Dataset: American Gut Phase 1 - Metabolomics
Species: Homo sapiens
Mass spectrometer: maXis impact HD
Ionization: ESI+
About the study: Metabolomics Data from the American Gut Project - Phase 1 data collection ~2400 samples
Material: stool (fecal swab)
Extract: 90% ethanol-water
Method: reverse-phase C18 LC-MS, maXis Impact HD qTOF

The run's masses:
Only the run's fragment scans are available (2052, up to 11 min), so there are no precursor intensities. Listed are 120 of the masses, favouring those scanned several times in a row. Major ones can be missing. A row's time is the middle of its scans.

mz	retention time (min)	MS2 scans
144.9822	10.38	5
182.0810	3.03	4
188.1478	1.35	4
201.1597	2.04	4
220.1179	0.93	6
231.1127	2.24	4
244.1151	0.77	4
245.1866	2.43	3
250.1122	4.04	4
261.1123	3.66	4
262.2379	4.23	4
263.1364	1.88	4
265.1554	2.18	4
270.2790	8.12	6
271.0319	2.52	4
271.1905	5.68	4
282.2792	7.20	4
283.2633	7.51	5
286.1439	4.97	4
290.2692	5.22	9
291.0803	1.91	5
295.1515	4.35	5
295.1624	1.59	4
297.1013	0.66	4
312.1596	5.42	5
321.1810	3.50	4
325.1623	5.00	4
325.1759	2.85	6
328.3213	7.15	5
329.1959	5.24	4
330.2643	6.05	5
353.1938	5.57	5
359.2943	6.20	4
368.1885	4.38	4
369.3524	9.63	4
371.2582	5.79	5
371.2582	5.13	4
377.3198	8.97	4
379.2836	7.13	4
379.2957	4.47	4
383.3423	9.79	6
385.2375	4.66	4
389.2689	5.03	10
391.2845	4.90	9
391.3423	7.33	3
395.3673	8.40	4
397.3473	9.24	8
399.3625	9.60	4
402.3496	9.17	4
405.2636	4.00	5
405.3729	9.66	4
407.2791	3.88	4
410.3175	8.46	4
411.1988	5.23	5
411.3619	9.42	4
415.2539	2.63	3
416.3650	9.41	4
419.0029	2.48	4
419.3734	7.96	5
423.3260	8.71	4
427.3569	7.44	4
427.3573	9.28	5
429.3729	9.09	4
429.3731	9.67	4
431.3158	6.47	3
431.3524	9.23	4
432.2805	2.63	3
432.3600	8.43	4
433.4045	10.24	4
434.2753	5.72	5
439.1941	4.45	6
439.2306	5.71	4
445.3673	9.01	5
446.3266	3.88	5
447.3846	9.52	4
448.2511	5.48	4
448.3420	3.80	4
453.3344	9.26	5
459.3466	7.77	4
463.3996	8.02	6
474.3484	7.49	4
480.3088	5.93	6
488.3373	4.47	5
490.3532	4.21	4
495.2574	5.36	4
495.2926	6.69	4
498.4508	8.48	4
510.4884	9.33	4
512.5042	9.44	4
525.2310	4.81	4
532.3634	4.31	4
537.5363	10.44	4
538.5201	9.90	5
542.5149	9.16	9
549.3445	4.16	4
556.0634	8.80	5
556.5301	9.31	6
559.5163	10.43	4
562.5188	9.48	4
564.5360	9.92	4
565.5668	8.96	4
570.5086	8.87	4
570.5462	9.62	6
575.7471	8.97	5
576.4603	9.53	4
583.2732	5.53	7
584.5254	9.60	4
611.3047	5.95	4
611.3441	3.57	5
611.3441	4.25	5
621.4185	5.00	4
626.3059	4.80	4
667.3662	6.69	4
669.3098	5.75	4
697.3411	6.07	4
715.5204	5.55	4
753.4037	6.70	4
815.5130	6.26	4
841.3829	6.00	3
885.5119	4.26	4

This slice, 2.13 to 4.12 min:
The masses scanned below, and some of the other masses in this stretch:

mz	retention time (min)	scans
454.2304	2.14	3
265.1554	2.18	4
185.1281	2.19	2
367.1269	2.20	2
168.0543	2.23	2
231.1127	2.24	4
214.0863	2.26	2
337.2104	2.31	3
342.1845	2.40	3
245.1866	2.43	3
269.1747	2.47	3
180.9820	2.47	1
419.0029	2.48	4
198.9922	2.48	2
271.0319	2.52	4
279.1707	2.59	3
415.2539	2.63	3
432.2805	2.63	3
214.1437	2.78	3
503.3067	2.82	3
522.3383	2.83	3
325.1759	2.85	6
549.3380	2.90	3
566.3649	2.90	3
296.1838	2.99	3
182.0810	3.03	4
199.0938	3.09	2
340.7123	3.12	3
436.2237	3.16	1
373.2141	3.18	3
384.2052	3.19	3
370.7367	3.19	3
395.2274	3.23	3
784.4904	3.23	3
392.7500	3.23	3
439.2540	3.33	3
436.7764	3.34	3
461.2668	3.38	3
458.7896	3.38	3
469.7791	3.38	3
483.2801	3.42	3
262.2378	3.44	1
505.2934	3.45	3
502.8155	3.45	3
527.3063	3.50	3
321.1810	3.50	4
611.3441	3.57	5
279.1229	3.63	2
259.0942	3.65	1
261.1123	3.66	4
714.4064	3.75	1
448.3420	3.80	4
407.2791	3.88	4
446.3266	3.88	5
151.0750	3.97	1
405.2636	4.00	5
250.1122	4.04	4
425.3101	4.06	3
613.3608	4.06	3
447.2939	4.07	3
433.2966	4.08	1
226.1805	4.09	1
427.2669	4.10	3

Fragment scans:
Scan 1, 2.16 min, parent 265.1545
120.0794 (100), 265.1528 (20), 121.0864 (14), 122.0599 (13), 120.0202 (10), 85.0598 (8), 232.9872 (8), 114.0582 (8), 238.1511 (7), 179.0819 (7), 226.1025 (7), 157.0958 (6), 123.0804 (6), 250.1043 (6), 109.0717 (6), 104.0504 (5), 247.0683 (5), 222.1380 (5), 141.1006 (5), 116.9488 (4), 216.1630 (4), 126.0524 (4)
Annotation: Ion C14H21N2O3+, likely [M+H]+ of C14H20N2O3; structure open.

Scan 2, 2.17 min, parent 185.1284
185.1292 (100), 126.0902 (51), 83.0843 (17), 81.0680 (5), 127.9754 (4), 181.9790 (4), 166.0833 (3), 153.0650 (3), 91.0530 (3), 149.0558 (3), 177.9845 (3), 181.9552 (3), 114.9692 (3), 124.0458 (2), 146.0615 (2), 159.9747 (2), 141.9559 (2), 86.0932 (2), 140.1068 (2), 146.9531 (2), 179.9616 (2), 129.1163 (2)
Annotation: Ion C9H17N2O2+, likely [M+H]+ of C9H16N2O2; structure open.
Fragment ions: 83.0843: C6H11+ | 91.0530: C7H7+ | 126.0902: C7H12NO+ | 140.1068: C8H14NO+ | 185.1292: precursor

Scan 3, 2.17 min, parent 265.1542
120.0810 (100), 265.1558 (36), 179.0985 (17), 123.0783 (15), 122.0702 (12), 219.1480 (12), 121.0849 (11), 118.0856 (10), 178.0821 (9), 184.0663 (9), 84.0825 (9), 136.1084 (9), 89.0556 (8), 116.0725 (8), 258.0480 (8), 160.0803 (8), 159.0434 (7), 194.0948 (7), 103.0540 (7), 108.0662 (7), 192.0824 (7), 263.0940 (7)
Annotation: Ion C14H21N2O3+, likely [M+H]+ of C14H20N2O3; structure open.
Fragment ions: 103.0540: C8H7+ | 108.0662: C3H10NO3+ | 118.0856: C5H12NO2+ | 120.0810: C8H10N+ | 219.1480: C13H19N2O+ | 265.1558: precursor
Structure candidates for C14H20N2O3 [M+H]+, most likely first: Phenylalanylvaline, CC(C)C(NC(=O)C(N)Cc1ccccc1)C(=O)O: 0.15 | none of these: 0.85

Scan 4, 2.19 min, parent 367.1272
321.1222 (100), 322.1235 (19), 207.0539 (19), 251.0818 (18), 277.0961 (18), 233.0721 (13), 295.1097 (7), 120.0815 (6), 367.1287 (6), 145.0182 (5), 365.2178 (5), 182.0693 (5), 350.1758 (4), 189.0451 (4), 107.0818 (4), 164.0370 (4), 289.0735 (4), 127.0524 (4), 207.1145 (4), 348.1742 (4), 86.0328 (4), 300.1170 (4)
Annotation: Ion formula probably C18H18F3N2O3+. A better scan would help confirm this.

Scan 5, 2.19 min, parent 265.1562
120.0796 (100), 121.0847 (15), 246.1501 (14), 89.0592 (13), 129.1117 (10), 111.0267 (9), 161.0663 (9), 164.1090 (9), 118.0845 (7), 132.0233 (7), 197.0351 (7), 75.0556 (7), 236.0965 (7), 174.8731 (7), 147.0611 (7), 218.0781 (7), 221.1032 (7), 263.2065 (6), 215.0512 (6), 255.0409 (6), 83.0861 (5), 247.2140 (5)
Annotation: Small ions: 89.0592 C4H9O2+, 75.0556 C2H7N2O+.

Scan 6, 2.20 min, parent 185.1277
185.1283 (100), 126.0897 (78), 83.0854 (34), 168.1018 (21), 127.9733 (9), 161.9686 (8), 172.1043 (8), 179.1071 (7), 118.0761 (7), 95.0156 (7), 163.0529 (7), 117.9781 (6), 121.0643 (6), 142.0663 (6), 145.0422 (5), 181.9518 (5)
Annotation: Ion formula probably C9H17N2O2+. A better scan would help confirm this.

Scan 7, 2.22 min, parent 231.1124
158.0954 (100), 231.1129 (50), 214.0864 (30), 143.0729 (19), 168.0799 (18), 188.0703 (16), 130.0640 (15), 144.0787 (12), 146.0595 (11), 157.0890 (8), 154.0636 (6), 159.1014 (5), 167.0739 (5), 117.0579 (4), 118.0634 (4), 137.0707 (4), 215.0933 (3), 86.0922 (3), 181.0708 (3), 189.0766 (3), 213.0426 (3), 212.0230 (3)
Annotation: Likely Tetrahydroharman-3-carboxylic acid, CC1NC(C(=O)O)Cc2c1[nH]c1ccccc21 (C13H14N2O2, [M+H]+).
Fragment ions: 130.0640: C9H8N+ indolylmethyl (quinolinium) | 143.0729: C10H9N+• | 146.0595: C9H8NO+ | 158.0954: C11H12N+ | 168.0799: C12H10N+ | 188.0703: C11H10NO2+ | 214.0864: C13H12NO2+ | 231.1129: precursor
Structure candidates for C13H14N2O2 [M+H]+, most likely first: Tetrahydroharman-3-carboxylic acid, CC1NC(C(=O)O)Cc2c1[nH]c1ccccc21: 0.72 | none of these: 0.28

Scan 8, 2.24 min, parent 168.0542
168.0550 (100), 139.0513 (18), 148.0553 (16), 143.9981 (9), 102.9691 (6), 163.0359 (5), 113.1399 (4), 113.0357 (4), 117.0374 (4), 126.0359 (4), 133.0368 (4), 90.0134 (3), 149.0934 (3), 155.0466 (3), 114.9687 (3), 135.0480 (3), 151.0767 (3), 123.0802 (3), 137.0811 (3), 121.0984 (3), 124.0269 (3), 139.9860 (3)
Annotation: No annotation.

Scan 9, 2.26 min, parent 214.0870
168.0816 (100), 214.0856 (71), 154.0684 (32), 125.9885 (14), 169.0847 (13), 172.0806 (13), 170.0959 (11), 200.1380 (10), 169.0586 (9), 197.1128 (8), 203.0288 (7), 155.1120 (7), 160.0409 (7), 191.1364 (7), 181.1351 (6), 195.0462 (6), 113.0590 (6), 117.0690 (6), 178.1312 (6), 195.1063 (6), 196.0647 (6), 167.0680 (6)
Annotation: Appears at about the same time as scan 7, and the two masses fit one molecule, C13H14N2O2, as [M+H]+ there and [M+H-NH3]+ here. That would make the ion C13H12NO2+.

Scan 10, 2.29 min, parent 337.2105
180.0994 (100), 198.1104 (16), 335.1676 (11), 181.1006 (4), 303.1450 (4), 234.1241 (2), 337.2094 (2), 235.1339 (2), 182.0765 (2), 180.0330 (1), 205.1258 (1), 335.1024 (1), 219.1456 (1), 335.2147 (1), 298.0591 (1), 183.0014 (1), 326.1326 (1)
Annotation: Ion formula probably C16H30N2NaO4+.
Fragment ions: 180.0994: C8H15NNaO2+ | 198.1104: C8H17NNaO3+ | 337.2094: precursor

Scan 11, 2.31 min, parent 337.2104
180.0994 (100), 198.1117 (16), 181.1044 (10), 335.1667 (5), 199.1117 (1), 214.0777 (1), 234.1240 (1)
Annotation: Ion formula probably C16H30N2NaO4+.
Fragment ions: 180.0994: C8H15NNaO2+ | 198.1117: C10H16NO3+

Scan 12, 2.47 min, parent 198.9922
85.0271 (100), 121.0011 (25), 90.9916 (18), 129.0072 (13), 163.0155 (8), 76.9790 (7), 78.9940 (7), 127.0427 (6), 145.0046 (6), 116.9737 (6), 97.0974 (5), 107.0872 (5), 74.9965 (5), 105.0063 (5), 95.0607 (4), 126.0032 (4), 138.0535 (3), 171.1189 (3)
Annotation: Composition C6H9Cl2O3+; not identified further. Possibly formed in the source.

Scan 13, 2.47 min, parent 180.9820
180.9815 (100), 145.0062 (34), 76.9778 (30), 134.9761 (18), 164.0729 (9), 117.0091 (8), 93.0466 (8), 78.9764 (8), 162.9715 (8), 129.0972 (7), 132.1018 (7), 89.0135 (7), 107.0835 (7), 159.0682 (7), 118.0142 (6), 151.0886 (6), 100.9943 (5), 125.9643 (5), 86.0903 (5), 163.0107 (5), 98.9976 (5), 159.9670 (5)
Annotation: Composition C6H7Cl2O2+; not identified further. A better scan would help confirm this.

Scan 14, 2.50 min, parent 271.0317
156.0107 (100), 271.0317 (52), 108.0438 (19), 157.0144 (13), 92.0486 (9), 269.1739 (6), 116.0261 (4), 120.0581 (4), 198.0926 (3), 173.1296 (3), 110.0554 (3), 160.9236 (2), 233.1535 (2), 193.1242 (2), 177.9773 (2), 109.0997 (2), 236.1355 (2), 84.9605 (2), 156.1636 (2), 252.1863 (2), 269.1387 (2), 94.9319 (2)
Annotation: Best structure, with high confidence: sulfamethizole, Cc1nnc(NS(=O)(=O)c2ccc(N)cc2)s1 (C9H10N4O2S2, [M+H]+). A better scan would help confirm this.
Fragment ions: 92.0486: C6H6N+ from *c1ccc(N)cc1 | 108.0438: C6H6NO+ | 156.0107: C6H6NO2S+ from *S(=O)(=O)c1ccc(N)cc1 | 271.0317: precursor
Structure candidates for C9H10N4O2S2 [M+H]+, most likely first: sulfamethizole, Cc1nnc(NS(=O)(=O)c2ccc(N)cc2)s1: 0.93 | none of these: 0.07

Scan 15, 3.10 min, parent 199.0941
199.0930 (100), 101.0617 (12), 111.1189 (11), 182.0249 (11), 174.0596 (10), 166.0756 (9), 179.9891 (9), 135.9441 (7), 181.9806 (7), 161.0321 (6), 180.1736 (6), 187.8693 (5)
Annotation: Composition C8H16NaO4+; not identified further. This ion alone may not settle the call.

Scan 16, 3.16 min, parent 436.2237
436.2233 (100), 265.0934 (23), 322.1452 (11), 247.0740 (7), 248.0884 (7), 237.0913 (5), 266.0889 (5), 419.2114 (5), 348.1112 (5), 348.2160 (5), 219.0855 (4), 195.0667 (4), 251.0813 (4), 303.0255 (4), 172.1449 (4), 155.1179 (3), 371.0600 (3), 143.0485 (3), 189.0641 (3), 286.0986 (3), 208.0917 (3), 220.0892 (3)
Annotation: Ion formula probably C25H30N3O4+. A better scan would help confirm this.

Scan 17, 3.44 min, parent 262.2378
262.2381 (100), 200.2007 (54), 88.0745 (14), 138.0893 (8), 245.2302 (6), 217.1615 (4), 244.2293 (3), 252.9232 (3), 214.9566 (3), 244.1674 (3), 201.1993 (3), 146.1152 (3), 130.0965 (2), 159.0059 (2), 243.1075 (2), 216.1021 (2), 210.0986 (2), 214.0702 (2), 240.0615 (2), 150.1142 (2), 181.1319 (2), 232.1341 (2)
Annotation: Likely 2-[2-(2-hydroxyethoxy)ethyl-octylamino]ethanol, CCCCCCCCN(CCO)CCOCCO (C14H31NO3, [M+H]+). Class: Organonitrogen compounds. A better scan would help confirm this.
Fragment ions: 88.0745: C4H10NO+ | 200.2007: C12H26NO+ from *CCN(CCO)CCCCCCCC | 262.2381: precursor
Structure candidates for C14H31NO3 [M+H]+, most likely first: 2-[2-(2-hydroxyethoxy)ethyl-octylamino]ethanol, CCCCCCCCN(CCO)CCOCCO: 0.70 | none of these: 0.30

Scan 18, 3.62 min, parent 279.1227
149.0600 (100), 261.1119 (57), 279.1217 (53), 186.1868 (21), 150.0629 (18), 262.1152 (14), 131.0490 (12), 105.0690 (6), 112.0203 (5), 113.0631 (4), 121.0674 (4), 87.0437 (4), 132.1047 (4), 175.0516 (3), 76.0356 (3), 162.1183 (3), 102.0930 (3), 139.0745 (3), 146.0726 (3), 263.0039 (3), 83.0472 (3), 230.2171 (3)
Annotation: Ion formula probably C15H19O5+. A better scan would help confirm this.
Fragment ions: 105.0690: C8H9+ | 131.0490: C9H7O+ | 149.0600: C9H9O2+ | 261.1119: C15H17O4+ | 279.1217: precursor

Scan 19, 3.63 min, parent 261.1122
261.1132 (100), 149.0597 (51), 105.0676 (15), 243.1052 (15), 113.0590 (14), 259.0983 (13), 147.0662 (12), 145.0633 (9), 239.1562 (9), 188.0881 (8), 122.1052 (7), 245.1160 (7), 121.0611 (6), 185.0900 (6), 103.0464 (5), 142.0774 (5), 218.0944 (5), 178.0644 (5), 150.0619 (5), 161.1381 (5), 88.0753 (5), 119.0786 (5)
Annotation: Tentative formulas, best first: C15H17O4+ 0.69. Assuming C15H17O4+: peaks explained: 149.0597 C9H9O2+, 113.0590 C6H9O2+.

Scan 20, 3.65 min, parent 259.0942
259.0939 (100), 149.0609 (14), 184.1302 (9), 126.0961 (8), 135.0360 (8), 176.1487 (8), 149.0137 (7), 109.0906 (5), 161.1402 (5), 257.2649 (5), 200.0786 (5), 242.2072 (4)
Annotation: Ion formula probably C13H16NaO4+. This ion alone may not settle the call.

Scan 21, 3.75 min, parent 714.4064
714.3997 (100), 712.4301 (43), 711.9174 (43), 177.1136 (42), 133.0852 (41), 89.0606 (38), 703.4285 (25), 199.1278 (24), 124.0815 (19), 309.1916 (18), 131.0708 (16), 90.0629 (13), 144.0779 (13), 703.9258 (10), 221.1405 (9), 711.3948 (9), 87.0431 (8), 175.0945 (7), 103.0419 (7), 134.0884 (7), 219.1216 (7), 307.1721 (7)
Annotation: Ion formula probably C34H61NNaO13+. This ion alone may not settle the call.

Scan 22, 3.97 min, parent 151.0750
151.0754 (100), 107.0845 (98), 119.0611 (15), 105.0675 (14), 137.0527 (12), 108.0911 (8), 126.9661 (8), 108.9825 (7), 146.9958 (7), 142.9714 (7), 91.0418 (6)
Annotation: Ion C9H11O2+, likely [M+H]+ of C9H10O2; structure open. A better scan would help confirm this.
Fragment ions: 107.0845: C8H11+ | 151.0754: precursor
Structure candidates for C9H10O2 [M+H]+, most likely first: 3,4-Dimethylbenzoic acid, Cc1ccc(C(=O)O)cc1C: 0.09 | 3,5-dimethylbenzoic acid, Cc1cc(C)cc(C(=O)O)c1: 0.05 | none of these: 0.86

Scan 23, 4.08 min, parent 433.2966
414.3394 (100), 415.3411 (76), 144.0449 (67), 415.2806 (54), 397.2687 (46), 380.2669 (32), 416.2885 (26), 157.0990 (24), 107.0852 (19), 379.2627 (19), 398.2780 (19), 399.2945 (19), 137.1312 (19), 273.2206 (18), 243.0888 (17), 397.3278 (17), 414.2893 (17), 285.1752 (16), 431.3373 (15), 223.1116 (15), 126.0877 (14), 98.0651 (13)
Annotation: Ion formula probably C26H41O5+. A better scan would help confirm this. Much of the strong signal is not assigned to this ion.

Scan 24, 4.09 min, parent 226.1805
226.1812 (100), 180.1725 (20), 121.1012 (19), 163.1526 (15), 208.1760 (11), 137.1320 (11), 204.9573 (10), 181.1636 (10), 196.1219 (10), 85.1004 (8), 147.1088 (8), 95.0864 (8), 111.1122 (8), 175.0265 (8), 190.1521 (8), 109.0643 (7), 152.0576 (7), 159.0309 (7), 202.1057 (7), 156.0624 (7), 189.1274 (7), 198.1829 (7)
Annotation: Small ions: 137.1320 C10H17+, 121.1012 C9H13+, 109.0643 C7H9O+, 85.1004 C6H13+.

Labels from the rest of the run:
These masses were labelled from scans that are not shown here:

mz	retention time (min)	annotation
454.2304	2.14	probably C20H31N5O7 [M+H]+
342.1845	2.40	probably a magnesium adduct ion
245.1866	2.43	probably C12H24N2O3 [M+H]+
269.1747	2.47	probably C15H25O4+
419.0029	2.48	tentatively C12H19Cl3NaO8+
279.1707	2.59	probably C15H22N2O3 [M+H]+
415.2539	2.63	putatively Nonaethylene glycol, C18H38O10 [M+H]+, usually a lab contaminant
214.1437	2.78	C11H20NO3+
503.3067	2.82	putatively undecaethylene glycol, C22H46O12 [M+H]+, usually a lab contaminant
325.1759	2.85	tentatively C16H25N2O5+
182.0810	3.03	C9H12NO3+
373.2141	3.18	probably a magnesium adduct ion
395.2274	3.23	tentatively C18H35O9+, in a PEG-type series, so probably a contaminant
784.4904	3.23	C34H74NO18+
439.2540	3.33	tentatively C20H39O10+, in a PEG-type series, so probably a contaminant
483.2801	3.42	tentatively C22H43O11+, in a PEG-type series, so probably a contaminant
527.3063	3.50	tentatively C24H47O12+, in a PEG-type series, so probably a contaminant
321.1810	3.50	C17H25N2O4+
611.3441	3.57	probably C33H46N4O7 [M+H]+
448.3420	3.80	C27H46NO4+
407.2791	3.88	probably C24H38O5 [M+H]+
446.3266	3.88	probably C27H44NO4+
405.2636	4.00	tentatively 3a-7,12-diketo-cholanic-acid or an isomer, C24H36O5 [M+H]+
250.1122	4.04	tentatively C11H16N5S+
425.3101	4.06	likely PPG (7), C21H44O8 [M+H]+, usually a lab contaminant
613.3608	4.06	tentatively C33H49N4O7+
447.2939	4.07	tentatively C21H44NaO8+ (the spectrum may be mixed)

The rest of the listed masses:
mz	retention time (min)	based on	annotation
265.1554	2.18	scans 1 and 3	probably C14H20N2O3 [M+H]+
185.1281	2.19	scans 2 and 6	probably C9H16N2O2 [M+H]+
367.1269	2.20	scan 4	tentatively C18H18F3N2O3+
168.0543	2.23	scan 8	no label
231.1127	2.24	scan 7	likely Tetrahydroharman-3-carboxylic acid, C13H14N2O2 [M+H]+
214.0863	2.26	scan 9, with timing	probably [M+H-NH3]+ of the molecule that gives 231.1127 (likely Tetrahydroharman-3-carboxylic acid)
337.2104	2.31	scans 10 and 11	tentatively C16H30N2NaO4+
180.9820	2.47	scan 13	probably C6H7Cl2O2+
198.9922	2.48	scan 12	probably C6H9Cl2O3+
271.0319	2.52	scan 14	likely sulfamethizole, C9H10N4O2S2 [M+H]+, often an added standard
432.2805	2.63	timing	probably [M+NH4]+ of the molecule that gives 415.2539 (putatively Nonaethylene glycol), usually a lab contaminant
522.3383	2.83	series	likely an ethoxylated polymer, one of a series with steps of C2H4O
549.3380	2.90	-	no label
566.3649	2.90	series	likely an ethoxylated polymer, one of a series with steps of C2H4O
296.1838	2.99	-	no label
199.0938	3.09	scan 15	probably C8H16NaO4+
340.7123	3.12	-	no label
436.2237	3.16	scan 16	tentatively C25H30N3O4+
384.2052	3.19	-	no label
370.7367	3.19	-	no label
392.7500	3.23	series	likely an ethoxylated polymer, one of a series with steps of C2H4O
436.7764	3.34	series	likely an ethoxylated polymer, one of a series with steps of C2H4O
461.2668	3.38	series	likely an ethoxylated polymer, one of a series with steps of C2H4O
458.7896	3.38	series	likely an ethoxylated polymer, one of a series with steps of C2H4O
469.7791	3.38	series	likely an ethoxylated polymer, one of a series with steps of C2H4O
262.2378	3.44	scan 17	likely 2-[2-(2-hydroxyethoxy)ethyl-octylamino]ethanol, C14H31NO3 [M+H]+, usually a lab contaminant
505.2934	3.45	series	likely an ethoxylated polymer, one of a series with steps of C2H4O
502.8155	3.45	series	likely an ethoxylated polymer, one of a series with steps of C2H4O
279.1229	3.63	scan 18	tentatively C15H19O5+
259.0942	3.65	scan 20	tentatively C13H16NaO4+
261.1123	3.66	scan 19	no label
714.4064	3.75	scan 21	tentatively C34H61NNaO13+
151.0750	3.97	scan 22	probably C9H10O2 [M+H]+
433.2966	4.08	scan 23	tentatively C26H41O5+ (the spectrum may be mixed)
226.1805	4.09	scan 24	no label
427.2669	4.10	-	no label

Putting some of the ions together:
- At 2.24 min, 2 masses probably come from one molecule, likely Tetrahydroharman-3-carboxylic acid (C13H14N2O2): 231.1127 [M+H]+ and 214.0863 [M+H-NH3]+.
- At 2.63 min, 2 masses probably come from one molecule, putatively Nonaethylene glycol (C18H38O10), usually a lab contaminant: 415.2539 [M+H]+ and 432.2805 [M+NH4]+.